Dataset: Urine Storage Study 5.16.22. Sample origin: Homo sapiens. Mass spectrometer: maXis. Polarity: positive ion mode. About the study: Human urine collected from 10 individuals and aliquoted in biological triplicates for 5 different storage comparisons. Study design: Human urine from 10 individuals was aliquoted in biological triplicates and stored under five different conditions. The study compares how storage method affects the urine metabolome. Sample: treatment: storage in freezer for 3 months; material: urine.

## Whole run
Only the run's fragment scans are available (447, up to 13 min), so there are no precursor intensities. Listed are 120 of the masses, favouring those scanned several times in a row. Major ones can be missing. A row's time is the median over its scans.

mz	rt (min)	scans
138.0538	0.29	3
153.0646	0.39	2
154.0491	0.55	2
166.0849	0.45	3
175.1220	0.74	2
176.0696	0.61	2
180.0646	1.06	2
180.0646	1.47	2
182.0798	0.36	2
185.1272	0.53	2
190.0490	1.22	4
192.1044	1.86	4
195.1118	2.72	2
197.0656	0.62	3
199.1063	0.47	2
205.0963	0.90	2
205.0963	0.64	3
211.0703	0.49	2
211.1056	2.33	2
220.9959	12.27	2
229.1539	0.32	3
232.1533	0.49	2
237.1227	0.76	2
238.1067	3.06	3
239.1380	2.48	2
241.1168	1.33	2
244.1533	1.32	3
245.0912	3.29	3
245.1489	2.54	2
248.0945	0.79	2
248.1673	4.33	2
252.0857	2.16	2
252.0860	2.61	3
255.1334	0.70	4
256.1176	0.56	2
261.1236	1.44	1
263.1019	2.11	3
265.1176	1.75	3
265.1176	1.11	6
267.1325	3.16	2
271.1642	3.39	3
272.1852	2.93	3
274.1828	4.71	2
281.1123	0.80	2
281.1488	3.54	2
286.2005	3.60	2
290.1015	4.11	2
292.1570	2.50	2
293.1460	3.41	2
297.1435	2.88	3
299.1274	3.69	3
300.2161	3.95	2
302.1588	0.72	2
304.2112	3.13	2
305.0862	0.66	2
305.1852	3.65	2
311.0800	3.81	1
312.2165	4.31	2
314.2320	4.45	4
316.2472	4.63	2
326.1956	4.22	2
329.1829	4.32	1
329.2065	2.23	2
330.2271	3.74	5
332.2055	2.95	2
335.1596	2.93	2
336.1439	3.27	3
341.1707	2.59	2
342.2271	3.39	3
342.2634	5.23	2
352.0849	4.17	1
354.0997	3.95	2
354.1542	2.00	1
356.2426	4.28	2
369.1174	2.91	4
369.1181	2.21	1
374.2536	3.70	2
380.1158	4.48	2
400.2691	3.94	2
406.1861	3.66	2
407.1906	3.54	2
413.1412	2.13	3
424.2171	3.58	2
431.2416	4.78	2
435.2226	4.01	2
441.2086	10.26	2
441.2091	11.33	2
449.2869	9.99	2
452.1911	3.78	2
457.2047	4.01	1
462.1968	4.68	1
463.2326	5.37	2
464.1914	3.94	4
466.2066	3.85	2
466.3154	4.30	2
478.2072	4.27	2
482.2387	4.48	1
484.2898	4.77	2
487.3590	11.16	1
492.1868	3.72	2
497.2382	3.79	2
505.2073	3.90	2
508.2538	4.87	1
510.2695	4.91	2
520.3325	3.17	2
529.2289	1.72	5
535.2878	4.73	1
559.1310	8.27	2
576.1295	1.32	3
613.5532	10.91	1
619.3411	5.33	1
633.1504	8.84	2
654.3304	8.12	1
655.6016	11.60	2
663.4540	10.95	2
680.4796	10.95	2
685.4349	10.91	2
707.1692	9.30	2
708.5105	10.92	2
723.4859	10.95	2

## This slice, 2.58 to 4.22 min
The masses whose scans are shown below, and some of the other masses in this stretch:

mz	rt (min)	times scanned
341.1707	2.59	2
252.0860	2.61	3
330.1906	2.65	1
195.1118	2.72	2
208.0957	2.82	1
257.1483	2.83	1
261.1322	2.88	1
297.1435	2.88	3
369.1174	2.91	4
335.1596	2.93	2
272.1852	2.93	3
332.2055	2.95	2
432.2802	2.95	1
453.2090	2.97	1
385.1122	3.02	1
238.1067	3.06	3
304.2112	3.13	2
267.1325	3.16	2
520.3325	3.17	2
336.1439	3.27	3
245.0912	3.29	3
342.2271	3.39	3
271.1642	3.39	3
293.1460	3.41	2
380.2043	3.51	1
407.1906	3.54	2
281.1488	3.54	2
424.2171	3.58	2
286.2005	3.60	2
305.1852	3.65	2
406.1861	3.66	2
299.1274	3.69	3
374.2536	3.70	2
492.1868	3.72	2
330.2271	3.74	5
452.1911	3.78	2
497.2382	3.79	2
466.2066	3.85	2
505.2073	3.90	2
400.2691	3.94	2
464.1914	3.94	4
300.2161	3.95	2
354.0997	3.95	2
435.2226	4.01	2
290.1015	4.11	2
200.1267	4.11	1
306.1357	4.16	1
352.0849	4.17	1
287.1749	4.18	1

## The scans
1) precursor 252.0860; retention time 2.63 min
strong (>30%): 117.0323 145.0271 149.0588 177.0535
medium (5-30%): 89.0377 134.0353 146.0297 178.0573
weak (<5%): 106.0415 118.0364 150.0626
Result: Ion formula C12H14NO5+; adduct and structure open.
Peaks: 89.0377: C7H5+ | 117.0323: C8H5O+ | 145.0271: C9H5O2+ | 149.0588: C9H9O2+ | 177.0535: C10H9O3+ (C2H5NO2 lost)

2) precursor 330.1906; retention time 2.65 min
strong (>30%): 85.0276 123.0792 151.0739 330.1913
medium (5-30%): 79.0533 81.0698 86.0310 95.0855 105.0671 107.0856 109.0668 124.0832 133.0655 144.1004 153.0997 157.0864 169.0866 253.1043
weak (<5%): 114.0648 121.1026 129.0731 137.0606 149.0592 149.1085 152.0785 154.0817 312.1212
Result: Level 3: CAR 9:2;O2 | C16H27NO6 | [M+H]+.
Peaks: 79.0533: C6H7+ | 81.0698: C6H9+ | 85.0276: C4H5O2+ | 95.0855: C7H11+ | 107.0856: C8H11+ | 123.0792: C8H11O+ | 144.1004: C7H14NO2+ | 149.0592: C9H9O2+ | 151.0739: C9H11O2+ | 253.1043: C13H17O5+ | 330.1913: precursor

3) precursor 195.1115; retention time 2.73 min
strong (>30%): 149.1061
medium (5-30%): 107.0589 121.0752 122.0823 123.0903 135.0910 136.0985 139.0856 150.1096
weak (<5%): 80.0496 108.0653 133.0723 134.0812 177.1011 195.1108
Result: C10H15N2O2+; most likely C10H14N2O2 as [M+H]+. No structure assigned. Likely class: Diazines.
Peaks: 80.0496: C5H6N+ | 107.0589: C6H7N2+ (C4H8O2 lost) | 121.0752: C7H9N2+ (C3H6O2 lost) | 123.0903: C7H11N2+ (C3H4O2 lost) | 135.0910: C8H11N2+ (C2H4O2 lost) | 139.0856: C7H11N2O+ (C3H4O lost) | 149.1061: C9H13N2+ (CH2O2 lost) | 177.1011: C10H13N2O+ (H2O lost) | 195.1108: precursor
Candidates for C10H14N2O2 [M+H]+, with the chance of each: 10% 4-(5,6-dimethylpyrazin-2-yl)butanoic acid, Cc1ncc(CCCC(=O)O)nc1C | 7% Cc1cnc(C)c(CCCC(=O)O)n1 (in silico) | 4% Cc1cnc(CCCC(=O)O)c(C)n1 (in silico) | 79% not listed

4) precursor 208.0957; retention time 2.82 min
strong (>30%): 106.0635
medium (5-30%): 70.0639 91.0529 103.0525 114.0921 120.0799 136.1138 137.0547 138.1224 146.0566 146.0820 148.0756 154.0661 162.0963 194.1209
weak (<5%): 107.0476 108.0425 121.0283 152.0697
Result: C11H14NO3+; most likely C11H13NO3 as [M+H]+. No structure assigned.
Peaks: 70.0639: C4H8N+ | 91.0529: C7H7+ | 103.0525: C8H7+ | 106.0635: C7H8N+ | 107.0476: C7H7O+ | 108.0425: C6H6NO+ | 120.0799: C8H10N+ (C3H4O3 lost) | 121.0283: C7H5O2+ (C4H9NO lost) | 148.0756: C9H10NO+ (C2H4O2 lost) | 152.0697: C8H10NO2+ (C3H4O lost)

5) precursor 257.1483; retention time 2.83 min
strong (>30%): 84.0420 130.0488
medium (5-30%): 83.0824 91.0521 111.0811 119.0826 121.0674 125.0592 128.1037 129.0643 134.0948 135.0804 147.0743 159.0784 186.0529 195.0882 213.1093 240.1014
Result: Ion formula C12H21N2O4+; adduct and structure open.
Peaks: 91.0521: C7H7+ | 125.0592: C7H9O2+ | 129.0643: C5H9N2O2+ | 130.0488: C5H8NO3+ | 134.0948: C9H12N+ | 135.0804: C9H11O+ | 147.0743: C5H11N2O3+ | 159.0784: C11H11O+ | 213.1093: C11H17O4+ (CH4N2 lost)
Candidates for C12H20N2O4 [M+H]+, with the chance of each: 17% N(2)-[(2E)-3-methylhex-2-enoyl]-glutamine, CCCC(C)=CC(=O)NC(CCC(N)=O)C(=O)O | 6% 5-amino-2-(hept-2-enoylamino)-5-oxopentanoic acid, CCCCC=CC(=O)NC(CCC(N)=O)C(=O)O (in silico) | 77% not listed

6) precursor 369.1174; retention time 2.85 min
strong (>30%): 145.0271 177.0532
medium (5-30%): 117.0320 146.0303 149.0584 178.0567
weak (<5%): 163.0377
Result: [M+H]+ of C17H20O9; best candidate, uncertain: 3-O-Feruloylquinic acid, COc1cc(C=CC(=O)OC2CC(O)(C(=O)O)CC(O)C2O)ccc1O. Likely class: Organooxygen compounds.
Peaks: 117.0320: C8H5O+ | 145.0271: C9H5O2+ | 149.0584: C9H9O2+ | 177.0532: C10H9O3+
Candidates for C17H20O9 [M+H]+, with the chance of each: 69% 3-O-Feruloylquinic acid, COc1cc(C=CC(=O)OC2CC(O)(C(=O)O)CC(O)C2O)ccc1O | 8% COc1ccc(C=CC(=O)OC2CC(O)(C(=O)O)CC(O)C2O)cc1O | 4% 4-Feruloylquinic acid, COc1cc(C=CC(=O)OC2C(O)CC(O)(C(=O)O)CC2O)ccc1O | 19% not listed

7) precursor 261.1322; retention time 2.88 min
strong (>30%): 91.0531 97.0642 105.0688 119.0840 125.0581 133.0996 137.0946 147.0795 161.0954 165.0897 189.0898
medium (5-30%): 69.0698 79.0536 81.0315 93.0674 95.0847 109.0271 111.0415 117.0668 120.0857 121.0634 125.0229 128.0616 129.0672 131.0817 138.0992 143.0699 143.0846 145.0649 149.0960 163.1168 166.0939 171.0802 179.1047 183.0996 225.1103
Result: C12H21O6+; most likely C12H20O6 as [M+H]+. No structure assigned.
Peaks: 69.0698: C5H9+ | 79.0536: C6H7+ | 81.0315: C5H5O+ | 91.0531: C7H7+ | 95.0847: C7H11+ | 97.0642: C6H9O+ | 105.0688: C8H9+ | 109.0271: C6H5O2+ | 119.0840: C9H11+ | 121.0634: C8H9O+ | 125.0229: C6H5O3+ | 125.0581: C7H9O2+ | 133.0996: C10H13+ | 137.0946: C9H13O+ | 143.0699: C7H11O3+ | 143.0846: C11H11+ | 147.0795: C10H11O+ | 149.0960: C10H13O+ | 161.0954: C11H13O+ | 165.0897: C10H13O2+ | 171.0802: C12H11O+ | 179.1047: C11H15O2+ | 183.0996: C10H15O3+ (C2H6O3 lost) | 189.0898: C12H13O2+ | 225.1103: C12H17O4+ (2 H2O lost)

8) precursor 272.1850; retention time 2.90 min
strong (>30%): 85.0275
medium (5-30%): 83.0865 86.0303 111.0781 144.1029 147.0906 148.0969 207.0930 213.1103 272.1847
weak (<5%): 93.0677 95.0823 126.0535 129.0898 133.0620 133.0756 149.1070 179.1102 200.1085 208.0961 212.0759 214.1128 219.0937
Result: Ion formula C14H26NO4+; adduct and structure open. This scan alone may not settle the call.
Peaks: 85.0275: C4H5O2+ | 111.0781: C7H11O+ | 129.0898: C7H13O2+ | 148.0969: C6H14NO3+ | 213.1103: C11H17O4+ (C3H9N lost) | 272.1847: precursor

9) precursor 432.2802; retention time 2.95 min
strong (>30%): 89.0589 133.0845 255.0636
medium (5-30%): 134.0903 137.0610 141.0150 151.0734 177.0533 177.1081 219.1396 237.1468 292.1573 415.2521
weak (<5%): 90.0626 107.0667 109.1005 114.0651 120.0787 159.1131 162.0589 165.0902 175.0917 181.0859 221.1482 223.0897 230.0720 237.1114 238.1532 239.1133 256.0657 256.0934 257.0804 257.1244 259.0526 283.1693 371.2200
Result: [M+NH4]+ of C18H38O10; best candidate, uncertain: Nonaethylene glycol, OCCOCCOCCOCCOCCOCCOCCOCCOCCO. This scan alone may not settle the call.
Peaks: 89.0589: C4H9O2+ | 109.1005: C8H13+ | 133.0845: C6H13O3+ | 151.0734: C9H11O2+ | 177.0533: C10H9O3+ | 181.0859: C10H13O3+ | 237.1468: C14H21O3+ | 415.2521: C18H39O10+ (NH3 lost)
Candidates for C18H38O10 [M+NH4]+, with the chance of each: 63% Nonaethylene glycol, OCCOCCOCCOCCOCCOCCOCCOCCOCCO | 37% not listed

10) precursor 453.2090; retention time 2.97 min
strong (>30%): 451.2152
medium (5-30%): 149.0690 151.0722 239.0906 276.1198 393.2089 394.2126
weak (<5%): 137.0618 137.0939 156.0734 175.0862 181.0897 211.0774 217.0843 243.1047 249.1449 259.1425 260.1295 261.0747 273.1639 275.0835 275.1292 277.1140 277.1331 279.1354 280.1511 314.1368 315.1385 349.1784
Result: Appears at about the same time as scan 9, and the two masses fit one molecule, C18H38O10, as [M+NH4]+ there and [M+K]+ here. The ion is then C18H38KO10+.

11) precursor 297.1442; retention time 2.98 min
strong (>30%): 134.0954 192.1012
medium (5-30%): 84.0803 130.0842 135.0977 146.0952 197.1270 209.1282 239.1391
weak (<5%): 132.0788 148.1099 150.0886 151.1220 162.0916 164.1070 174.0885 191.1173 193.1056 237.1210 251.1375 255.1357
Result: C14H21N2O5+; most likely C14H20N2O5 as [M+H]+. No structure assigned. Likely class: Carboxylic acids and derivatives.
Peaks: 84.0803: C5H10N+ | 130.0842: C6H12NO2+ | 134.0954: C9H12N+ | 146.0952: C10H12N+ | 150.0886: C9H12NO+ | 174.0885: C11H12NO+ | 192.1012: C11H14NO2+ | 197.1270: C10H17N2O2+ | 209.1282: C11H17N2O2+ (C3H4O3 lost)
Candidates for C14H20N2O5 [M+H]+, with the chance of each: 11% CC(=O)NC(CCCCn1cccc1C(=O)CO)C(=O)O (in silico) | 3% CC(=O)NC(CCCCn1c(C=O)ccc1CO)C(=O)O (in silico) | 86% not listed

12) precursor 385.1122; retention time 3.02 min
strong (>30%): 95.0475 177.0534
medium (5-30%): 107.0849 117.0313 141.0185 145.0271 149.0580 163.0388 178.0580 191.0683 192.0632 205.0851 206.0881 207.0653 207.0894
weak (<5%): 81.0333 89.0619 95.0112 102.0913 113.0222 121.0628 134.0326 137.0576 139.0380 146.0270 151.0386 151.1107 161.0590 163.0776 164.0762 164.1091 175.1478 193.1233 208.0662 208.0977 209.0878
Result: C17H21O10+; most likely C17H20O10 as [M+H]+. No structure assigned.
Peaks: 95.0475: C6H7O+ | 107.0849: C8H11+ | 117.0313: C8H5O+ | 121.0628: C8H9O+ | 137.0576: C8H9O2+ | 145.0271: C9H5O2+ | 149.0580: C9H9O2+ | 163.0388: C9H7O3+ | 177.0534: C10H9O3+ | 191.0683: C11H11O3+ | 205.0851: C12H13O3+

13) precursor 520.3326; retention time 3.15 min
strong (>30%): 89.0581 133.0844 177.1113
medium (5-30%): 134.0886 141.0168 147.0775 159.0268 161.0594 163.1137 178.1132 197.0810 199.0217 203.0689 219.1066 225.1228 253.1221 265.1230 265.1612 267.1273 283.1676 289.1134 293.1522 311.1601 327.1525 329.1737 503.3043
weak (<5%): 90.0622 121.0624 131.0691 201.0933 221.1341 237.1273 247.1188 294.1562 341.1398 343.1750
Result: Likely undecaethylene glycol, OCCOCCOCCOCCOCCOCCOCCOCCOCCOCCOCCO (C22H46O12, [M+NH4]+). Likely class: Organooxygen compounds.
Peaks: 89.0581: C4H9O2+ from *CCOCCO | 121.0624: C8H9O+ | 131.0691: C6H11O3+ | 133.0844: C6H13O3+ from *CCOCCOCCO | 141.0168: C6H5O4+ | 159.0268: C6H7O5+ | 161.0594: C10H9O2+ | 177.1113: C8H17O4+ from *CCOCCOCCOCCO | 199.0217: C8H7O6+ | 203.0689: C12H11O3+ | 237.1273: C17H17O+ | 253.1221: C17H17O2+ | 265.1612: C12H25O6+ from *CCOCCOCCOCCOCCOCCO | 283.1676: C19H23O2+ | 503.3043: C22H47O12+ (NH3 lost)
Candidates for C22H46O12 [M+NH4]+, with the chance of each: 79% undecaethylene glycol, OCCOCCOCCOCCOCCOCCOCCOCCOCCOCCOCCO | 21% not listed

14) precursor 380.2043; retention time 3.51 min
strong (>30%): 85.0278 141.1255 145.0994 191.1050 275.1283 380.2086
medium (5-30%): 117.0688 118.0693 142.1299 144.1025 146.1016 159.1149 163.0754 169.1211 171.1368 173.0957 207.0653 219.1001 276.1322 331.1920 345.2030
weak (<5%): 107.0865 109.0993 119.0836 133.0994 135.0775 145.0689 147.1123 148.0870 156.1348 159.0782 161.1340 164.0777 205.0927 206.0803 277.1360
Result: C20H30NO6+; most likely C20H29NO6 as [M+H]+. No structure assigned. Likely class: Fatty Acyls.
Peaks: 85.0278: C4H5O2+ | 109.0993: C8H13+ | 117.0688: C9H9+ | 133.0994: C10H13+ | 141.1255: C9H17O+ | 145.0994: C11H13+ | 159.1149: C12H15+ | 169.1211: C10H17O2+ | 171.1368: C10H19O2+ | 173.0957: C12H13O+ | 191.1050: C12H15O2+ | 206.0803: C11H12NO3+ | 219.1001: C13H15O3+
Candidates for C20H29NO6 [M+H]+, with the chance of each: 12% CC(Cc1ccc(C(C)C(=O)O)cc1)C(=O)OC(CC(=O)[O-])C[N+](C)(C)C (in silico) | 6% CC(Cc1ccc(C(C)C(=O)OC(CC(=O)[O-])C[N+](C)(C)C)cc1)C(=O)O (in silico) | 82% not listed

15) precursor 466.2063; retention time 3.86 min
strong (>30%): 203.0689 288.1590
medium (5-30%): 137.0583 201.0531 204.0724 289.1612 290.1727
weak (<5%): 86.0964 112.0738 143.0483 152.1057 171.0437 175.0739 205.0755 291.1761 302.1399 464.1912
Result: C23H32NO9+; most likely C23H31NO9 as [M+H]+. No structure assigned. Likely class: Organooxygen compounds. This scan alone may not settle the call.
Peaks: 86.0964: C5H12N+ | 112.0738: C6H10NO+ | 137.0583: C8H9O2+ | 152.1057: C9H14NO+ | 201.0531: C12H9O3+ | 203.0689: C12H11O3+ | 288.1590: C17H22NO3+ | 290.1727: C17H24NO3+
Candidates for C23H31NO9 [M+H]+, with the chance of each: 17% COc1cc(CCC=CC(=O)N2CCCCC2)ccc1OC1OC(C(=O)O)C(O)C(O)C1O (in silico) | 83% not listed

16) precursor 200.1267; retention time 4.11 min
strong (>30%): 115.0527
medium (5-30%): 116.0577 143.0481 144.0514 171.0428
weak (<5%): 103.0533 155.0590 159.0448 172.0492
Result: Ion formula probably C10H18NO3+.
Peaks: 115.0527: C9H7+

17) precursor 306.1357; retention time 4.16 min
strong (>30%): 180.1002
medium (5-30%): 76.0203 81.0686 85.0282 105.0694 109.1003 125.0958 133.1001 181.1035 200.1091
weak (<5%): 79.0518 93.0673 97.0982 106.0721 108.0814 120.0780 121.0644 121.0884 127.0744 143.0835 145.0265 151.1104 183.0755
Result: C13H24NO5S+; most likely C13H23NO5S as [M+H]+. No structure assigned. This scan alone may not settle the call.
Peaks: 76.0203: C2H6NS+ | 81.0686: C6H9+ | 85.0282: C4H5O2+ | 105.0694: C8H9+ | 109.1003: C8H13+ | 125.0958: C8H13O+ | 133.1001: C10H13+ | 143.0835: C11H11+ | 151.1104: C10H15O+ | 180.1002: C10H14NO2+ | 200.1091: C10H18NOS+

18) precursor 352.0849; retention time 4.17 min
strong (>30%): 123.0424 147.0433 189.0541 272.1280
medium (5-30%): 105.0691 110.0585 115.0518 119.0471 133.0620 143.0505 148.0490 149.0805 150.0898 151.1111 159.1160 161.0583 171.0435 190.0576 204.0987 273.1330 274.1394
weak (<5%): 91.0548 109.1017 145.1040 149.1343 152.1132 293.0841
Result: C16H18NO6S+; most likely C16H17NO6S as [M+H]+. No structure assigned.
Peaks: 91.0548: C7H7+ | 105.0691: C8H9+ | 110.0585: C6H8NO+ | 115.0518: C9H7+ | 119.0471: C8H7O+ | 123.0424: C7H7O2+ | 143.0505: C7H11OS+ | 147.0433: C9H7O2+ | 149.0805: C6H13O4+ | 150.0898: C9H12NO+ | 151.1111: C10H15O+ | 159.1160: C12H15+ | 161.0583: C10H9O2+ | 171.0435: C11H7O2+ | 189.0541: C11H9O3+ | 204.0987: C12H14NO2+ | 272.1280: C16H18NO3+ (SO3 lost)

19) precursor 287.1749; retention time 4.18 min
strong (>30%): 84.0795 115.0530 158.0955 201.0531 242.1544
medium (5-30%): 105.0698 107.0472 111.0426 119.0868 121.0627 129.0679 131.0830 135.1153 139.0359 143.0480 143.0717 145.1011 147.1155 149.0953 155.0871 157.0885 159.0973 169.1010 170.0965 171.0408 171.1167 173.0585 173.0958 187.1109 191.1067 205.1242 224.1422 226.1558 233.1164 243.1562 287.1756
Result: C17H23N2O2+; most likely C17H22N2O2 as [M+H]+. No structure assigned.
Peaks: 84.0795: C5H10N+ | 105.0698: C8H9+ | 107.0472: C7H7O+ | 111.0426: C6H7O2+ | 115.0530: C9H7+ | 121.0627: C8H9O+ | 129.0679: C10H9+ | 131.0830: C10H11+ | 135.1153: C10H15+ | 143.0480: C10H7O+ | 145.1011: C11H13+ | 147.1155: C11H15+ | 149.0953: C10H13O+ | 158.0955: C11H12N+ | 169.1010: C13H13+ | 171.1167: C13H15+ | 173.0585: C11H9O2+ | 173.0958: C12H13O+ | 187.1109: C13H15O+ | 224.1422: C16H18N+ (CH5NO2 lost) | 226.1558: C16H20N+ (CH3NO2 lost) | 287.1756: precursor

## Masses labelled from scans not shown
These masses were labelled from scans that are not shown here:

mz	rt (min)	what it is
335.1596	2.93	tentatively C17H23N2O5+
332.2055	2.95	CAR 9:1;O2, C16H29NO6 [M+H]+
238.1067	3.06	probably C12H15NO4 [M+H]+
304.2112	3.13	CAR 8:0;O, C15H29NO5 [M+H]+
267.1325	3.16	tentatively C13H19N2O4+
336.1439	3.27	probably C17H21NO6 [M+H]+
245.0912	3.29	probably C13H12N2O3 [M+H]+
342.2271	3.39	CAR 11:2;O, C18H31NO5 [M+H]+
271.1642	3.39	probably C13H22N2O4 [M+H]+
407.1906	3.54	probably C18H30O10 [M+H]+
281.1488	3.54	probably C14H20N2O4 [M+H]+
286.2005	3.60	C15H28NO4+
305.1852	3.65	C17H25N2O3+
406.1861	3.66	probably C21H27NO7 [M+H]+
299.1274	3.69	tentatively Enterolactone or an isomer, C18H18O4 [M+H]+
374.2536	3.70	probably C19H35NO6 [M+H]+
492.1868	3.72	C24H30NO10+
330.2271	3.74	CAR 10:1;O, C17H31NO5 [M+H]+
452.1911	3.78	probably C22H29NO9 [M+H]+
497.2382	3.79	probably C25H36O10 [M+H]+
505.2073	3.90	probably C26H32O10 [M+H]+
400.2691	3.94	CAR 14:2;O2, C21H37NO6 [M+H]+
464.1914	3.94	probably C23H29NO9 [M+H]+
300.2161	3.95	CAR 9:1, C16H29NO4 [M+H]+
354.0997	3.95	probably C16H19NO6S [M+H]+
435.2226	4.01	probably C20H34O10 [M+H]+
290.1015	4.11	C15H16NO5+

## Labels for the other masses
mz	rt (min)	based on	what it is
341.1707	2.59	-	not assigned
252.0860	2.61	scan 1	C12H14NO5+
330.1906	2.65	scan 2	CAR 9:2;O2, C16H27NO6 [M+H]+
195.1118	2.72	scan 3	probably C10H14N2O2 [M+H]+
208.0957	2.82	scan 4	probably C11H13NO3 [M+H]+
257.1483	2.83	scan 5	C12H21N2O4+
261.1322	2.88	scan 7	probably C12H20O6 [M+H]+
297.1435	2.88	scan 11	probably C14H20N2O5 [M+H]+
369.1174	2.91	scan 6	tentatively 3-O-Feruloylquinic acid, C17H20O9 [M+H]+
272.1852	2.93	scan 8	probably C14H26NO4+
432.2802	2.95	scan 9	tentatively Nonaethylene glycol, C18H38O10 [M+NH4]+, usually a lab contaminant
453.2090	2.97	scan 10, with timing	probably [M+K]+ of the molecule that gives 432.2802 (tentatively Nonaethylene glycol), usually a lab contaminant
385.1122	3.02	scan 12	probably C17H20O10 [M+H]+
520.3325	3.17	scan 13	likely undecaethylene glycol, C22H46O12 [M+NH4]+, usually a lab contaminant
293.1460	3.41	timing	probably [M+Na]+ of the molecule that gives 271.1642 (C13H22N2O4)
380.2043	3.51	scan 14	probably C20H29NO6 [M+H]+
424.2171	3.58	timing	probably [M+NH4]+ of the molecule that gives 407.1906 (C18H30O10)
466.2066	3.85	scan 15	probably C23H31NO9 [M+H]+
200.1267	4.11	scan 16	tentatively C10H18NO3+
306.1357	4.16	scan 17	probably C13H23NO5S [M+H]+
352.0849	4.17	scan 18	probably C16H17NO6S [M+H]+
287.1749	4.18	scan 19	probably C17H22N2O2 [M+H]+

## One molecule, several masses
- At 2.95 min, 2 masses probably come from one molecule, tentatively Nonaethylene glycol (C18H38O10), usually a lab contaminant: 432.2802 [M+NH4]+ and 453.2090 [M+K]+.
- At 3.39 min, 2 masses probably come from one molecule, C13H22N2O4: 271.1642 [M+H]+ and 293.1460 [M+Na]+.
- At 3.54 min, 2 masses probably come from one molecule, C18H30O10: 407.1906 [M+H]+ and 424.2171 [M+NH4]+.